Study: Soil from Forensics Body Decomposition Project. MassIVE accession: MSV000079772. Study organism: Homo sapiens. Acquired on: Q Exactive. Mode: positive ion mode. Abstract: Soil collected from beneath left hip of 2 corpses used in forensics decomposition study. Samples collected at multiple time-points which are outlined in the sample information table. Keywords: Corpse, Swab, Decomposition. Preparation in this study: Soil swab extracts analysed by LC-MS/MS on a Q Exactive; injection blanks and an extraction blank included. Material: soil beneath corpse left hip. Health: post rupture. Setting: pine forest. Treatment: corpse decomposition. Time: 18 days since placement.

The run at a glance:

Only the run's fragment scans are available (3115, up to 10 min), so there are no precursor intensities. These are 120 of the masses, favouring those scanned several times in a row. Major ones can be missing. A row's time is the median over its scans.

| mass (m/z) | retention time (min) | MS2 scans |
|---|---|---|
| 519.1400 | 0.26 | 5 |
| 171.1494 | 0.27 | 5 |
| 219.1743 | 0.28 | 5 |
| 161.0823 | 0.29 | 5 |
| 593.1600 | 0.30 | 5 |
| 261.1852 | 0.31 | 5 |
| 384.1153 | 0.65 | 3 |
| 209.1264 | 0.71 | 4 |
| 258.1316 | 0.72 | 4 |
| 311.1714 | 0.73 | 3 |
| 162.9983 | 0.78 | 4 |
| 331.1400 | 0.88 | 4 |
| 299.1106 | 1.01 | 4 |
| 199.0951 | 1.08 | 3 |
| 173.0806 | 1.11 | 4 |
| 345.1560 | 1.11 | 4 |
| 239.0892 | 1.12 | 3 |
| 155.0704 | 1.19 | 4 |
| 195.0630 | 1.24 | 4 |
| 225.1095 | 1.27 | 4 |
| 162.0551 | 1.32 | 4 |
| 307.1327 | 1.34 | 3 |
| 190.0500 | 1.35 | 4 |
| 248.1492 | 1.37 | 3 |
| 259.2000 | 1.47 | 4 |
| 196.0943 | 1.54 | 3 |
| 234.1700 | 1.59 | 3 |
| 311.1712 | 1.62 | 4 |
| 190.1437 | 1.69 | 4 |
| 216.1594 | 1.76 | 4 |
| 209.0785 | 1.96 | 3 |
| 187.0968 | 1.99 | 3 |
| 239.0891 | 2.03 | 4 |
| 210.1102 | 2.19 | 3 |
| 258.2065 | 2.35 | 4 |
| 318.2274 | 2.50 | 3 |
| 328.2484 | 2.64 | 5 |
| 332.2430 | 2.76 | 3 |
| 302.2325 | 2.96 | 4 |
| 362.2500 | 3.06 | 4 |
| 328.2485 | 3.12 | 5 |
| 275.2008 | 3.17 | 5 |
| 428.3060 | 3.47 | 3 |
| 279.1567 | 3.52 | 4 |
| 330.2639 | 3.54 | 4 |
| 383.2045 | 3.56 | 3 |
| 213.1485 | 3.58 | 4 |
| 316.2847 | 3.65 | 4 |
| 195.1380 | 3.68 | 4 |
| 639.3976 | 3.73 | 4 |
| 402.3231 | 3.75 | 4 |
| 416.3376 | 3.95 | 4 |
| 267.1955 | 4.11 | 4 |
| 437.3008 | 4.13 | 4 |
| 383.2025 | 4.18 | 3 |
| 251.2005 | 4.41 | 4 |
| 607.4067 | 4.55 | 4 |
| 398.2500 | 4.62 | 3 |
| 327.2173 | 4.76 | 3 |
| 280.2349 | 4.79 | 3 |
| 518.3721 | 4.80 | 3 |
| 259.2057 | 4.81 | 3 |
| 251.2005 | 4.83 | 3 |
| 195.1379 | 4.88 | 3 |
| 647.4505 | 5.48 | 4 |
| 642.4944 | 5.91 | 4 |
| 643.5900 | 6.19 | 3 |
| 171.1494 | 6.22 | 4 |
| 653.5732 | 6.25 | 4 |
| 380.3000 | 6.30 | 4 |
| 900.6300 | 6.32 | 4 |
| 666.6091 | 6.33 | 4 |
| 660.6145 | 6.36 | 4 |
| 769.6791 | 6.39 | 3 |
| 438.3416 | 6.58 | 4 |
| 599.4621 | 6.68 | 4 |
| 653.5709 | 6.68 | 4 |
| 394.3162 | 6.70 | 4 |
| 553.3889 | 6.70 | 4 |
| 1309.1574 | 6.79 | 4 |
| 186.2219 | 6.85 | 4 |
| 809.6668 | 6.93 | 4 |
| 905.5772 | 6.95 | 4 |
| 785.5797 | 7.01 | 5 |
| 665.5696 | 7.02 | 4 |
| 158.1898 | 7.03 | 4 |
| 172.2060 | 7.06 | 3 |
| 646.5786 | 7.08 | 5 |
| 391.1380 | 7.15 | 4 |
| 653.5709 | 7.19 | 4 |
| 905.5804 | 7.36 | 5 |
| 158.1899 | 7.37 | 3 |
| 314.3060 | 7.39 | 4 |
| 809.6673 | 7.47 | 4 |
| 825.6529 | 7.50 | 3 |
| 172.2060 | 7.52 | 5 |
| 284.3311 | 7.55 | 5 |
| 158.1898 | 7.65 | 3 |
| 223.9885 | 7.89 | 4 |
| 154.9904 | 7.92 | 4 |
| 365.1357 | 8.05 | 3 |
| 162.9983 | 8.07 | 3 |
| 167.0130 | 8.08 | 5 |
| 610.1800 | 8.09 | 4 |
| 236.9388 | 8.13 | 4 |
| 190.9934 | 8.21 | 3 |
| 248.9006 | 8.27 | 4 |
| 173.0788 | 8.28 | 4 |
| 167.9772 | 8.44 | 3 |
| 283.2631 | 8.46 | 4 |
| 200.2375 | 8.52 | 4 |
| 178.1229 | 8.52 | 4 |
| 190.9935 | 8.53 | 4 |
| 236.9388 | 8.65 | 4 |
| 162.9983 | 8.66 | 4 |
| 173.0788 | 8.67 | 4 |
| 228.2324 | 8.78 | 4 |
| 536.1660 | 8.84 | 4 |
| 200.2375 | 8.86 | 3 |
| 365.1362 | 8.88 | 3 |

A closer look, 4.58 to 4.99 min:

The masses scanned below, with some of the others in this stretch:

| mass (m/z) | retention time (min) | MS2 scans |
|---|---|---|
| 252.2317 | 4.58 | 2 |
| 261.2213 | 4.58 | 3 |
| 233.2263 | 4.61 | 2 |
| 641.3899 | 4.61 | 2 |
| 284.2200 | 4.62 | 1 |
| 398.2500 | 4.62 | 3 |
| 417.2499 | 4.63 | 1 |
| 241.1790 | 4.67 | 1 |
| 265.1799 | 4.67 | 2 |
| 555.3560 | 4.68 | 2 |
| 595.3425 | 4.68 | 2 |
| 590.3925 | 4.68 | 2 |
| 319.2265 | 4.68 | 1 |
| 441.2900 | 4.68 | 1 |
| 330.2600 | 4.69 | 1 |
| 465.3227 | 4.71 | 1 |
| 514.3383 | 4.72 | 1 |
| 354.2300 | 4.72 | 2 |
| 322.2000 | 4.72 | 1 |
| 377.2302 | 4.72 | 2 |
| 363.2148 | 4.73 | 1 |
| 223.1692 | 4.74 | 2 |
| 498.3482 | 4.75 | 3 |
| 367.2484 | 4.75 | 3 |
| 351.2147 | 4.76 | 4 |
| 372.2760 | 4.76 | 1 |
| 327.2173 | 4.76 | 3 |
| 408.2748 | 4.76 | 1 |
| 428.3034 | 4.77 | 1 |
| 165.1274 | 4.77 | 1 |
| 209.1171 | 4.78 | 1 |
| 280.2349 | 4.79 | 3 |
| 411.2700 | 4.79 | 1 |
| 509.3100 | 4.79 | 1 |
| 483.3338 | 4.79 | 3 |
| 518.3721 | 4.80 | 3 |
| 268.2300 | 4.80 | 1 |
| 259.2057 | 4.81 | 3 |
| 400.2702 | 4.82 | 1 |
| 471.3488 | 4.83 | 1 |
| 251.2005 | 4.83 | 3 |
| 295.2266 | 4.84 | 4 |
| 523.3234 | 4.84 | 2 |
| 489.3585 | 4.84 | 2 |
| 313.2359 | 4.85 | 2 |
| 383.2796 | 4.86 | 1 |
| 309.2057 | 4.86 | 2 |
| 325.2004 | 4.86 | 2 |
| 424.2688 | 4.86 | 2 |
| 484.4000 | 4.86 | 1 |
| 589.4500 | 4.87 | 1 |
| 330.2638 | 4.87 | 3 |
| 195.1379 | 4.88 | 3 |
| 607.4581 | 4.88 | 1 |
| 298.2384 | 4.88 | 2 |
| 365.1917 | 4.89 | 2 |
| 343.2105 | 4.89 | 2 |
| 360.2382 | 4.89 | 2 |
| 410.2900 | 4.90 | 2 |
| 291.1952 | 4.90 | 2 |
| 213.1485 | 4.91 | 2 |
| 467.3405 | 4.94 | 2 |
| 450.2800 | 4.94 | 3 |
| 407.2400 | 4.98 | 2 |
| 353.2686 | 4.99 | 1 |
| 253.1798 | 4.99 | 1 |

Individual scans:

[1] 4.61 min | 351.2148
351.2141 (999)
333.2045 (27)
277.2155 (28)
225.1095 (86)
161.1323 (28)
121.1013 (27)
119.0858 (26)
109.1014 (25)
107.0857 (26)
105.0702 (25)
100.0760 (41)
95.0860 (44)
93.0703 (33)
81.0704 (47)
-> Precursor loses H2O to 333.2045, C2H2O3 to 277.2155. Fragments with one fitting formula: 161.1323 C12H17+, 119.0858 C9H11+, 109.1014 C8H13+, 107.0857 C8H11+, 105.0702 C8H9+, 100.0760 C5H10NO+, 95.0860 C7H11+, 93.0703 C7H9+, 81.0704 C6H9+. No confident formula. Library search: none.

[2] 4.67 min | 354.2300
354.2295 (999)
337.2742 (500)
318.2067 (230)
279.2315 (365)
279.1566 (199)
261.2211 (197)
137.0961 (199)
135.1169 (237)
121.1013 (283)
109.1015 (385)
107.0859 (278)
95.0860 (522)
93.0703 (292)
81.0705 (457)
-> Fragments with one fitting formula: 137.0961 C9H13O+, 109.1015 C8H13+, 107.0859 C8H11+, 95.0860 C7H11+, 93.0703 C7H9+, 81.0705 C6H9+. No confident formula. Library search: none.

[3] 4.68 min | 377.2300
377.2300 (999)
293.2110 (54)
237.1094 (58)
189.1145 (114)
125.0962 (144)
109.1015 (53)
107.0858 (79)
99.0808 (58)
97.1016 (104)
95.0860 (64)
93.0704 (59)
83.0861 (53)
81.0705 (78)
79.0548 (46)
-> C20H34NaO5+; most likely C20H34O5 as [M+Na]+. No structure assigned. Confidence 0.96.
Peak assignments: 79.0548 C6H7+ | 81.0705 C6H9+ | 83.0861 C6H11+ | 93.0704 C7H9+ | 95.0860 C7H11+ | 97.1016 C7H13+ | 99.0808 C6H11O+ | 107.0858 C8H11+ | 109.1015 C8H13+ | 237.1094 C11H18NaO4+ | 293.2110 C18H29O3+ loss of C2H5NaO2 | 377.2300 C20H34NaO5+ precursor

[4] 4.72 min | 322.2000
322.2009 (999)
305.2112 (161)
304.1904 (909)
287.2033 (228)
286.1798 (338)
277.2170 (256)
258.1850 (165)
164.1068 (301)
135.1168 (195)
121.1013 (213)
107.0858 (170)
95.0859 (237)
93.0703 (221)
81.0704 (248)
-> The ion is C18H28NO4+. Confidence 1.00.
Peak assignments: 81.0704 C6H9+ | 93.0703 C7H9+ | 95.0859 C7H11+ | 107.0858 C8H11+ | 164.1068 C10H14NO+ | 258.1850 C17H24NO+ loss of CH2O2 + H2O | 286.1798 C18H24NO2+ loss of 2 H2O | 304.1904 C18H26NO3+ loss of H2O | 322.2009 C18H28NO4+ precursor

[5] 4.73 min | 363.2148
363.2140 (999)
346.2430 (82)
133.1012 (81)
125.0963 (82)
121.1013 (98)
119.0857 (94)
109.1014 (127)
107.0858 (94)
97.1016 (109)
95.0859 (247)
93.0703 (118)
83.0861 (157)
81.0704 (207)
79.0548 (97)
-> The ion is C19H32NaO5+. This ion alone may not settle the call. Confidence 0.94.
Peak assignments: 79.0548 C6H7+ | 81.0704 C6H9+ | 83.0861 C6H11+ | 93.0703 C7H9+ | 95.0859 C7H11+ | 97.1016 C7H13+ | 107.0858 C8H11+ | 109.1014 C8H13+ | 119.0857 C9H11+ | 363.2140 C19H32NaO5+ precursor

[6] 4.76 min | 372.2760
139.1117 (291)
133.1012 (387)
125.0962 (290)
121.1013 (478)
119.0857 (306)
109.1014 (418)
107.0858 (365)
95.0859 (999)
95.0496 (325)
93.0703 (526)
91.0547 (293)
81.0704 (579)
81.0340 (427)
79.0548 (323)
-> Appears at about the same time as scan 3, and the two masses fit one molecule, C20H34O5, as [M+Na]+ there and [M+NH4]+ here. So this ion is probably C20H38NO5+.
Peak assignments: 79.0548 C6H7+ | 81.0340 C5H5O+ | 81.0704 C6H9+ | 91.0547 C7H7+ | 93.0703 C7H9+ | 95.0496 C6H7O+ | 95.0859 C7H11+ | 107.0858 C8H11+ | 109.1014 C8H13+ | 119.0857 C9H11+ | 139.1117 C9H15O+
Chance of each structure for C20H34O5 [M+NH4]+: CCOC(=O)CCCCCCCC1OC1CC1OC1CC1OC1CC: 0.19 | not listed: 0.81

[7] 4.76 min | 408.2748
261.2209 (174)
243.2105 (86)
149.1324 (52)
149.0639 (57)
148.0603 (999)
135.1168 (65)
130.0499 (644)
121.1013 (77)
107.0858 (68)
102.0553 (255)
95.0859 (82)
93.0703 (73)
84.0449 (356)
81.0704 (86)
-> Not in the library, but it fragments like FA 20:3 amide of glutamic acid offset by -28.0313 = -C2H4. Formula C23H37NO5, [M+H]+. Most simply C2H4 fewer (chain two carbons shorter), position undetermined.
Peak assignments: 81.0704 C6H9+ | 84.0449 C4H6NO+ | 93.0703 C7H9+ | 95.0859 C7H11+ | 102.0553 C4H8NO2+ | 107.0858 C8H11+ | 130.0499 C5H8NO3+ | 148.0603 C5H10NO4+ | 149.1324 C11H17+ | 243.2105 C18H27+ | 261.2209 C18H29O+

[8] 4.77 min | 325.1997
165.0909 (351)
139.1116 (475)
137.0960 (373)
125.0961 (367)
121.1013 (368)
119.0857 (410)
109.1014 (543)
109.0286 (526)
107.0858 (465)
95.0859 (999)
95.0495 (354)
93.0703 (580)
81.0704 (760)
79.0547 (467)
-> The ion is C18H29O5+. Confidence 0.98.
Peak assignments: 79.0547 C6H7+ | 81.0704 C6H9+ | 93.0703 C7H9+ | 95.0495 C6H7O+ | 95.0859 C7H11+ | 107.0858 C8H11+ | 109.0286 C6H5O2+ | 109.1014 C8H13+ | 119.0857 C9H11+ | 137.0960 C9H13O+ | 139.1116 C9H15O+ | 165.0909 C10H13O2+

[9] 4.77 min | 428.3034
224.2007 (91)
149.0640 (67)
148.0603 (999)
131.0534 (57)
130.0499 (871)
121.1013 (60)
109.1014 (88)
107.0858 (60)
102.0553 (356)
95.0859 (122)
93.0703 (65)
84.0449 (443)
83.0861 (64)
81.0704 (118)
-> Fragments with one fitting formula: 130.0499 C5H8NO3+, 109.1014 C8H13+, 107.0858 C8H11+, 102.0553 C4H8NO2+, 95.0859 C7H11+, 93.0703 C7H9+, 84.0449 C4H6NO+, 83.0861 C6H11+, 81.0704 C6H9+. Commonly read as 84.0449 (glutamate or glutamine fragment), though other structures fit. No confident formula. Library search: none.

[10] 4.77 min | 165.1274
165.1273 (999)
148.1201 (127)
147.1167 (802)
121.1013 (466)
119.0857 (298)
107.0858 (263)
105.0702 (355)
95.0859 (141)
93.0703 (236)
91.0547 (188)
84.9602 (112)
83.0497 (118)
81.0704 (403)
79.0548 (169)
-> The ion is C11H17O+. Confidence 1.00.
Peak assignments: 79.0548 C6H7+ loss of C5H10O | 81.0704 C6H9+ loss of C5H8O | 83.0497 C5H7O+ loss of C6H10 | 91.0547 C7H7+ loss of C4H10O | 93.0703 C7H9+ loss of C4H8O | 95.0859 C7H11+ loss of C4H6O | 105.0702 C8H9+ loss of C3H8O | 107.0858 C8H11+ loss of C3H6O | 119.0857 C9H11+ loss of C2H6O | 147.1167 C11H15+ loss of H2O | 165.1273 C11H17O+ precursor

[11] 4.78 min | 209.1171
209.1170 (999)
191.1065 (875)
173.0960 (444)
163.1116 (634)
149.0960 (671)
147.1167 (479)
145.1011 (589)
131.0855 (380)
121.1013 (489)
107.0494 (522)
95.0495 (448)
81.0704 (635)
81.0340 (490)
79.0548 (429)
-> The ion is C12H17O3+. Confidence 0.99.
Peak assignments: 79.0548 C6H7+ | 81.0340 C5H5O+ | 81.0704 C6H9+ | 95.0495 C6H7O+ | 107.0494 C7H7O+ | 131.0855 C10H11+ loss of C2H6O3 | 145.1011 C11H13+ loss of CH2O2 + H2O | 147.1167 C11H15+ loss of CH2O3 | 149.0960 C10H13O+ loss of C2H4O2 | 163.1116 C11H15O+ loss of CH2O2 | 173.0960 C12H13O+ loss of 2 H2O | 191.1065 C12H15O2+ loss of H2O | 209.1170 C12H17O3+ precursor

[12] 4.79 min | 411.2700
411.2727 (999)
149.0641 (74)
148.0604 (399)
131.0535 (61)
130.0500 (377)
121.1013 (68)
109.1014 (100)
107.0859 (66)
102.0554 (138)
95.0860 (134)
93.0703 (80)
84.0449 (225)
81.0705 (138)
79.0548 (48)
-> Fragments with one fitting formula: 130.0500 C5H8NO3+, 109.1014 C8H13+, 107.0859 C8H11+, 102.0554 C4H8NO2+, 95.0860 C7H11+, 93.0703 C7H9+, 84.0449 C4H6NO+, 81.0705 C6H9+, 79.0548 C6H7+. Commonly read as 84.0449 (glutamate or glutamine fragment), though other structures fit. No confident formula. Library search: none.

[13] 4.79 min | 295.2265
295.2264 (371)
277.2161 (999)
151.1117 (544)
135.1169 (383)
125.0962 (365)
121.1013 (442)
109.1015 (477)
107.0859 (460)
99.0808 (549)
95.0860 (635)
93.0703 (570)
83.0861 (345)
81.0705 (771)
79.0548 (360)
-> The ion is C18H31O3+. Confidence 1.00.
Peak assignments: 79.0548 C6H7+ | 81.0705 C6H9+ | 83.0861 C6H11+ | 93.0703 C7H9+ | 95.0860 C7H11+ | 99.0808 C6H11O+ | 107.0859 C8H11+ | 109.1015 C8H13+ | 151.1117 C10H15O+ | 277.2161 C18H29O2+ loss of H2O | 295.2264 C18H31O3+ precursor

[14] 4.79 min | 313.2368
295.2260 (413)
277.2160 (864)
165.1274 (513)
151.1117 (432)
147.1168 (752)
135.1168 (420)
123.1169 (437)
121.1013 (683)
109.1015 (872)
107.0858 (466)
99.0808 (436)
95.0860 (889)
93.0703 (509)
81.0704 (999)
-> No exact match. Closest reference: FA 18:2;O3 ([M+H-H2O]+ 311.2217), shifted by +2.0157 (+H2). That gives C18H33O4+. Likely change: two more hydrogens (a reduced form). The scaffold is a hypothesis.
Peak assignments: 81.0704 C6H9+ | 93.0703 C7H9+ | 95.0860 C7H11+ | 99.0808 C6H11O+ | 107.0858 C8H11+ | 109.1015 C8H13+ | 123.1169 C9H15+ | 147.1168 C11H15+ | 151.1117 C10H15O+ | 165.1274 C11H17O+ | 277.2160 C18H29O2+ loss of 2 H2O

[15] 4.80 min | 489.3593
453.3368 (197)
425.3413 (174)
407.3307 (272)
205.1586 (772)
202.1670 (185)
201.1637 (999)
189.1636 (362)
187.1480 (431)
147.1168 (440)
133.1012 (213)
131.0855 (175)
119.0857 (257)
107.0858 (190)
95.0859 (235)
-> euscaphic acid, CC1CCC2(C(=O)O)CCC3(C)C(=CCC4C5(C)CC(O)C(O)C(C)(C)C5CCC43C)C2C1(C)O or a close isomer (C30H48O5, [M+H]+). Confidence 0.93. Class: Prenol lipids.
Peak assignments: 95.0859 C7H11+ | 107.0858 C8H11+ | 119.0857 C9H11+ | 131.0855 C10H11+ | 147.1168 C11H15+ | 187.1480 C14H19+ | 189.1636 C14H21+ | 201.1637 C15H21+ | 205.1586 C14H21O+ | 407.3307 C29H43O+ | 425.3413 C29H45O2+ loss of CH2O2 + H2O | 453.3368 C30H45O3+ loss of 2 H2O
Chance of each structure for C30H48O5 [M+H]+: euscaphic acid, CC1CCC2(C(=O)O)CCC3(C)C(=CCC4C5(C)CC(O)C(O)C(C)(C)C5CCC43C)C2C1(C)O: 0.49 | arjunic acid, CC1(C)CCC2(C(=O)O)CCC3(C)C(=CCC4C5(C)CC(O)C(O)C(C)(C)C5CCC43C)C2C1O: 0.07 | CC(C(=O)O)C1(O)CCC2C3=CCC4C5(C)CC(O)C(O)C(C)(C)C5CCC4(C)C3(C)CCC21C: 0.04 | CC1(C)CCC2(C(=O)O)CCC3(C)C(=CCC4C5(C)CC(O)C(O)C(C)(C)C5CCC43C)C2(O)C1: 0.04 | not listed: 0.36

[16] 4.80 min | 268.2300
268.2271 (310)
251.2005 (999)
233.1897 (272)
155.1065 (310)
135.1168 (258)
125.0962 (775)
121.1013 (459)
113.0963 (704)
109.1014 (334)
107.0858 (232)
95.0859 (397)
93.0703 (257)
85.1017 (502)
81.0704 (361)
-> No confident formula. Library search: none.

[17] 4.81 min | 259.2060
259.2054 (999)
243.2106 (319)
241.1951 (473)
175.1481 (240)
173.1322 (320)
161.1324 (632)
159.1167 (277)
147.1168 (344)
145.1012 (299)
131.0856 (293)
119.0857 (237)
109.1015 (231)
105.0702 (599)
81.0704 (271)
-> The ion is C18H27O+. Confidence 1.00. Class: Fatty Acyls.
Peak assignments: 81.0704 C6H9+ | 105.0702 C8H9+ | 109.1015 C8H13+ | 119.0857 C9H11+ | 131.0856 C10H11+ | 145.1012 C11H13+ | 147.1168 C11H15+ | 159.1167 C12H15+ | 161.1324 C12H17+ loss of C6H10O | 173.1322 C13H17+ loss of C5H10O | 175.1481 C13H19+ loss of C5H8O | 241.1951 C18H25+ loss of H2O | 259.2054 C18H27O+ precursor

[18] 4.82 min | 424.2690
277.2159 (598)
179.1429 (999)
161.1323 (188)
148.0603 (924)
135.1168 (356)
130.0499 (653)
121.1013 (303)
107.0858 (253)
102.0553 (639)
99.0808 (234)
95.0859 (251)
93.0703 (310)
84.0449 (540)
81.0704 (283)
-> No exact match. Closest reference: FA 16:3 amide of glutamic acid ([M+H]+ 380.2431), shifted by +44.0262 (+C2H4O). Formula C23H37NO6, [M+H]+. Treat the relationship as a lead only.
Peak assignments: 81.0704 C6H9+ | 84.0449 C4H6NO+ | 93.0703 C7H9+ | 95.0859 C7H11+ | 99.0808 C6H11O+ | 102.0553 C4H8NO2+ | 107.0858 C8H11+ | 130.0499 C5H8NO3+ | 148.0603 C5H10NO4+ | 179.1429 C12H19O+ | 277.2159 C18H29O2+

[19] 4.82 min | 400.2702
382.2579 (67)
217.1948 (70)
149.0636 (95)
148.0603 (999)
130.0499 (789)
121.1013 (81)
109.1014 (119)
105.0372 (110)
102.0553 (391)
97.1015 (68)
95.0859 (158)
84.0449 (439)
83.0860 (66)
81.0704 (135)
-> C21H38NO6+; most likely C21H37NO6 as [M+H]+. No structure assigned. Confidence 0.93.
Peak assignments: 81.0704 C6H9+ | 83.0860 C6H11+ | 84.0449 C4H6NO+ | 95.0859 C7H11+ | 97.1015 C7H13+ | 102.0553 C4H8NO2+ | 109.1014 C8H13+ | 130.0499 C5H8NO3+ | 148.0603 C5H10NO4+ | 217.1948 C16H25+ | 382.2579 C21H36NO5+ loss of H2O

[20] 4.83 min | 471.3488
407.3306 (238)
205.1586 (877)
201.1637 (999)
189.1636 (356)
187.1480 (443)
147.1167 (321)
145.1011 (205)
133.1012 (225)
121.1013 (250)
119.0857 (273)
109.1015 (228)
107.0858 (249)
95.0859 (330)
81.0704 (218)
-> Elutes with scan 15, and together they fit one molecule, C30H48O5, as [M+H]+ there and [M+H-H2O]+ here. So this ion is probably C30H47O4+.
Peak assignments: 81.0704 C6H9+ | 95.0859 C7H11+ | 107.0858 C8H11+ | 109.1015 C8H13+ | 119.0857 C9H11+ | 145.1011 C11H13+ | 147.1167 C11H15+ | 187.1480 C14H19+ | 189.1636 C14H21+ | 201.1637 C15H21+ | 205.1586 C14H21O+ | 407.3306 C29H43O+ loss of CH2O2 + H2O

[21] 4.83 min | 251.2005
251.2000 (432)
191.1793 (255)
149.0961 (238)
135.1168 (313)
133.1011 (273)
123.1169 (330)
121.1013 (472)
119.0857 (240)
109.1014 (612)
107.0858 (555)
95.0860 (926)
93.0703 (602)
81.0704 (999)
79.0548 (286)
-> The ion is C16H27O2+. Confidence 1.00.
Peak assignments: 79.0548 C6H7+ | 81.0704 C6H9+ | 93.0703 C7H9+ | 95.0860 C7H11+ | 107.0858 C8H11+ | 109.1014 C8H13+ | 119.0857 C9H11+ | 123.1169 C9H15+ | 149.0961 C10H13O+ | 191.1793 C14H23+ loss of C2H4O2 | 251.2000 C16H27O2+ precursor

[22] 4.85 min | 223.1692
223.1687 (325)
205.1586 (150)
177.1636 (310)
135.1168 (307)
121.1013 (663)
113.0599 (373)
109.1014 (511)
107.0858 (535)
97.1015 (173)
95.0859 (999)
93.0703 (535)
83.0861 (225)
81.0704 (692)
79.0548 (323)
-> The ion is C14H23O2+. Confidence 1.00.
Peak assignments: 79.0548 C6H7+ | 81.0704 C6H9+ | 83.0861 C6H11+ | 93.0703 C7H9+ | 95.0859 C7H11+ | 97.1015 C7H13+ | 107.0858 C8H11+ | 109.1014 C8H13+ | 113.0599 C6H9O2+ | 177.1636 C13H21+ loss of CH2O2 | 205.1586 C14H21O+ loss of H2O | 223.1687 C14H23O2+ precursor

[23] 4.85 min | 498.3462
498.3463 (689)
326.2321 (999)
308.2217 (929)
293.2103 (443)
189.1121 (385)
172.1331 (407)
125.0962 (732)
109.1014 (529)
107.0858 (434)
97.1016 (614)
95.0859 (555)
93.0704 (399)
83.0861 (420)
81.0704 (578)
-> Fragments with one fitting formula: 109.1014 C8H13+, 107.0858 C8H11+, 97.1016 C7H13+, 95.0859 C7H11+, 93.0704 C7H9+, 83.0861 C6H11+, 81.0704 C6H9+. No confident formula. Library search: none.

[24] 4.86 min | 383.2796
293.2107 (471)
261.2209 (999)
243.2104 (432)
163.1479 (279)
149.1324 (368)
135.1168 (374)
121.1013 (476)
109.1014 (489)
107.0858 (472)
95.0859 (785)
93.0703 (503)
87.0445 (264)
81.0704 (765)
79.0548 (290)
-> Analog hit: MG 18:3 | [M+H]+ | delta +30.0106 | +CH2O. Formula C22H38O5, [M+H]+. The formula is firmer than the structure.
Peak assignments: 79.0548 C6H7+ | 81.0704 C6H9+ | 87.0445 C4H7O2+ | 93.0703 C7H9+ | 95.0859 C7H11+ | 107.0858 C8H11+ | 109.1014 C8H13+ | 149.1324 C11H17+ | 163.1479 C12H19+ | 261.2209 C18H29O+

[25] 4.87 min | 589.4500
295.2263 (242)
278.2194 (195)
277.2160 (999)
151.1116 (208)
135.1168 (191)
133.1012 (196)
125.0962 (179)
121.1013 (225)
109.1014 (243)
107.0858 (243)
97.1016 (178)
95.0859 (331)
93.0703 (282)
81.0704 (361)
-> Fragments with one fitting formula: 109.1014 C8H13+, 107.0858 C8H11+, 97.1016 C7H13+, 95.0859 C7H11+, 93.0703 C7H9+, 81.0704 C6H9+. Ranked ion formulas (unconfirmed): C33H65O6S+, score 0.10. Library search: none.

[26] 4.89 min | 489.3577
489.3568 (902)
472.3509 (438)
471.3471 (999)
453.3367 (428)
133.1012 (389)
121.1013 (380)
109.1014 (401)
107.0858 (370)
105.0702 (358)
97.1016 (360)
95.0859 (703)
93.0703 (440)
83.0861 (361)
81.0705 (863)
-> Tentative composition C30H49O5+. A better scan would help confirm this. Confidence 0.88.
Peak assignments: 81.0705 C6H9+ | 83.0861 C6H11+ | 93.0703 C7H9+ | 95.0859 C7H11+ | 97.1016 C7H13+ | 105.0702 C8H9+ | 107.0858 C8H11+ | 109.1014 C8H13+ | 453.3367 C30H45O3+ loss of 2 H2O | 471.3471 C30H47O4+ loss of H2O | 489.3568 C30H49O5+ precursor

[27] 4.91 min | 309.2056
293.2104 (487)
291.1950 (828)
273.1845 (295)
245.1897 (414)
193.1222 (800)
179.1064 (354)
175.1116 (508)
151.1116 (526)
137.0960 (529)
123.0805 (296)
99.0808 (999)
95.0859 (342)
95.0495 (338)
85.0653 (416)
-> The ion is C18H29O4+. Confidence 0.99.
Peak assignments: 85.0653 C5H9O+ | 95.0495 C6H7O+ | 95.0859 C7H11+ | 99.0808 C6H11O+ | 123.0805 C8H11O+ | 137.0960 C9H13O+ | 151.1116 C10H15O+ | 175.1116 C12H15O+ | 179.1064 C11H15O2+ | 193.1222 C12H17O2+ | 245.1897 C17H25O+ loss of CH2O2 + H2O | 273.1845 C18H25O2+ loss of 2 H2O | 291.1950 C18H27O3+ loss of H2O

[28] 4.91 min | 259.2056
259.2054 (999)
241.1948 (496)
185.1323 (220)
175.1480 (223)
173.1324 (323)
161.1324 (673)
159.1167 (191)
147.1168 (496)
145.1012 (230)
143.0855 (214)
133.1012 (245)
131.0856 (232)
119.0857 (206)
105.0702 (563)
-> The ion is C18H27O+. Confidence 1.00. Class: Fatty Acyls.
Peak assignments: 105.0702 C8H9+ | 119.0857 C9H11+ | 131.0856 C10H11+ | 143.0855 C11H11+ | 145.1012 C11H13+ | 147.1168 C11H15+ | 159.1167 C12H15+ | 161.1324 C12H17+ loss of C6H10O | 173.1324 C13H17+ loss of C5H10O | 175.1480 C13H19+ loss of C5H8O | 185.1323 C14H17+ loss of C4H10O | 241.1948 C18H25+ loss of H2O | 259.2054 C18H27O+ precursor

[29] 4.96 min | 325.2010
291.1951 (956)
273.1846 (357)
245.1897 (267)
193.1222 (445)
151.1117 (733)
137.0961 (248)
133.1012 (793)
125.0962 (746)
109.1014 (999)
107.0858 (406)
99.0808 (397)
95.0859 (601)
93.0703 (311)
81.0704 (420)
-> C18H29O5+; most likely C18H28O5 as [M+H]+. No structure assigned. Confidence 0.84.
Peak assignments: 81.0704 C6H9+ | 93.0703 C7H9+ | 95.0859 C7H11+ | 99.0808 C6H11O+ | 107.0858 C8H11+ | 109.1014 C8H13+ | 137.0961 C9H13O+ | 151.1117 C10H15O+ | 193.1222 C12H17O2+ | 245.1897 C17H25O+ loss of CH4O4

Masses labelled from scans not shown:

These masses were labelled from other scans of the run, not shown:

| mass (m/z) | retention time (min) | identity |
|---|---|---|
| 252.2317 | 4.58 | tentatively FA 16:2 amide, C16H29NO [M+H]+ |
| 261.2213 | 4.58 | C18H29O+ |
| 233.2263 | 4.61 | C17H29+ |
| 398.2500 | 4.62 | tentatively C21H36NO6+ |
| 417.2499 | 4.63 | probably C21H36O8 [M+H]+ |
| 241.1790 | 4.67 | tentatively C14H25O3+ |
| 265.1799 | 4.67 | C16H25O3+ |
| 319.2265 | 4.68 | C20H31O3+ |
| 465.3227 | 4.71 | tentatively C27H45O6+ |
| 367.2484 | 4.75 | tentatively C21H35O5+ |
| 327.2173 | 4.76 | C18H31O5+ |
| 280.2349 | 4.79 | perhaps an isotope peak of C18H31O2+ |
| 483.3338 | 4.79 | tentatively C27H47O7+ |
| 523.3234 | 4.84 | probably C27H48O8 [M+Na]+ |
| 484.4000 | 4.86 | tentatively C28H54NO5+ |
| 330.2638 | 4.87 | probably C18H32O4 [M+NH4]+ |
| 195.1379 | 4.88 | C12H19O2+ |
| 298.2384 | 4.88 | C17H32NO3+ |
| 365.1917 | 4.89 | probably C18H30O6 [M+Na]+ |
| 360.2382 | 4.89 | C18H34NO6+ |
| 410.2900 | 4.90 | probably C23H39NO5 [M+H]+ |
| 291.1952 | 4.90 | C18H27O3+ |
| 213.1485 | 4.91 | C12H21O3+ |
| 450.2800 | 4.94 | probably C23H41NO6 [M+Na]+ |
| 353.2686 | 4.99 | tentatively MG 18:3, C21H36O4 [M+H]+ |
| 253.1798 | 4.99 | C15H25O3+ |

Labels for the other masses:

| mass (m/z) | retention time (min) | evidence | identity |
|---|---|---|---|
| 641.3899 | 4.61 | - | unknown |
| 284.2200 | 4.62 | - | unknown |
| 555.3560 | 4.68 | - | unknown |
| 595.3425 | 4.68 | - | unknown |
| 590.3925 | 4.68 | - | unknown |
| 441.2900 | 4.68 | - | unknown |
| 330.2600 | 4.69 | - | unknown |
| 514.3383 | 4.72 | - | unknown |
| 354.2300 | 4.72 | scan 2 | unknown |
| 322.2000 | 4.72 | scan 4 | C18H28NO4+ |
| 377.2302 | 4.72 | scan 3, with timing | probably [M+Na]+ of the molecule that gives 372.2760 (C20H34O5) |
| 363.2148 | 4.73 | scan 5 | probably C19H32NaO5+ |
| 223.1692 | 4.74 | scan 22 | C14H23O2+ |
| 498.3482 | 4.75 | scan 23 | unknown |
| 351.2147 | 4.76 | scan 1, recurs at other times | unknown (perhaps background, or a peak's tail) |
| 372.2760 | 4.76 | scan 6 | probably C20H34O5 [M+NH4]+ |
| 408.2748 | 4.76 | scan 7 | probably C23H37NO5 [M+H]+ |
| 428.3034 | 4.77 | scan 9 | unknown |
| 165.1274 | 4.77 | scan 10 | C11H17O+ |
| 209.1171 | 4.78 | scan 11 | C12H17O3+ |
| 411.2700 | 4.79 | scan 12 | unknown |
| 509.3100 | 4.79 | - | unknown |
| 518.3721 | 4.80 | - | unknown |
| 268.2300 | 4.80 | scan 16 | unknown |
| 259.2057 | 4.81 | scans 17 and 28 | C18H27O+ |
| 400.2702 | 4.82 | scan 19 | probably C21H37NO6 [M+H]+ |
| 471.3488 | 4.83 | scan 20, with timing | probably [M+H-H2O]+ of the molecule that gives 489.3585 (euscaphic acid or an isomer) |
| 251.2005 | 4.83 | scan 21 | C16H27O2+ |
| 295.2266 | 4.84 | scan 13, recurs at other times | C18H31O3+ (perhaps background, or a peak's tail) |
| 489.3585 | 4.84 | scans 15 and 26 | euscaphic acid or an isomer, C30H48O5 [M+H]+ |
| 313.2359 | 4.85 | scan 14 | C18H33O4+ |
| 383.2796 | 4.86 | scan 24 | probably C22H38O5 [M+H]+ |
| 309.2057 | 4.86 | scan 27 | C18H29O4+ |
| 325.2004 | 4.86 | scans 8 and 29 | probably C18H28O5 [M+H]+ |
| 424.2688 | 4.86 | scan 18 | probably C23H37NO6 [M+H]+ |
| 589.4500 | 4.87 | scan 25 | unknown |
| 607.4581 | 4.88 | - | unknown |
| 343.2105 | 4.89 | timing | probably [M+H]+ of the molecule that gives 365.1917 (C18H30O6) |
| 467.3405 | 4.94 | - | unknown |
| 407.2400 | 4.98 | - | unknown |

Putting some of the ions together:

- At 4.76 min, 2 masses probably come from one molecule, C20H34O5: 372.2760 [M+NH4]+ and 377.2302 [M+Na]+.
- At 4.84 min, 2 masses probably come from one molecule, euscaphic acid or an isomer (C30H48O5): 489.3585 [M+H]+ and 471.3488 [M+H-H2O]+.
- At 4.89 min, 2 masses probably come from one molecule, C18H30O6: 365.1917 [M+Na]+ and 343.2105 [M+H]+.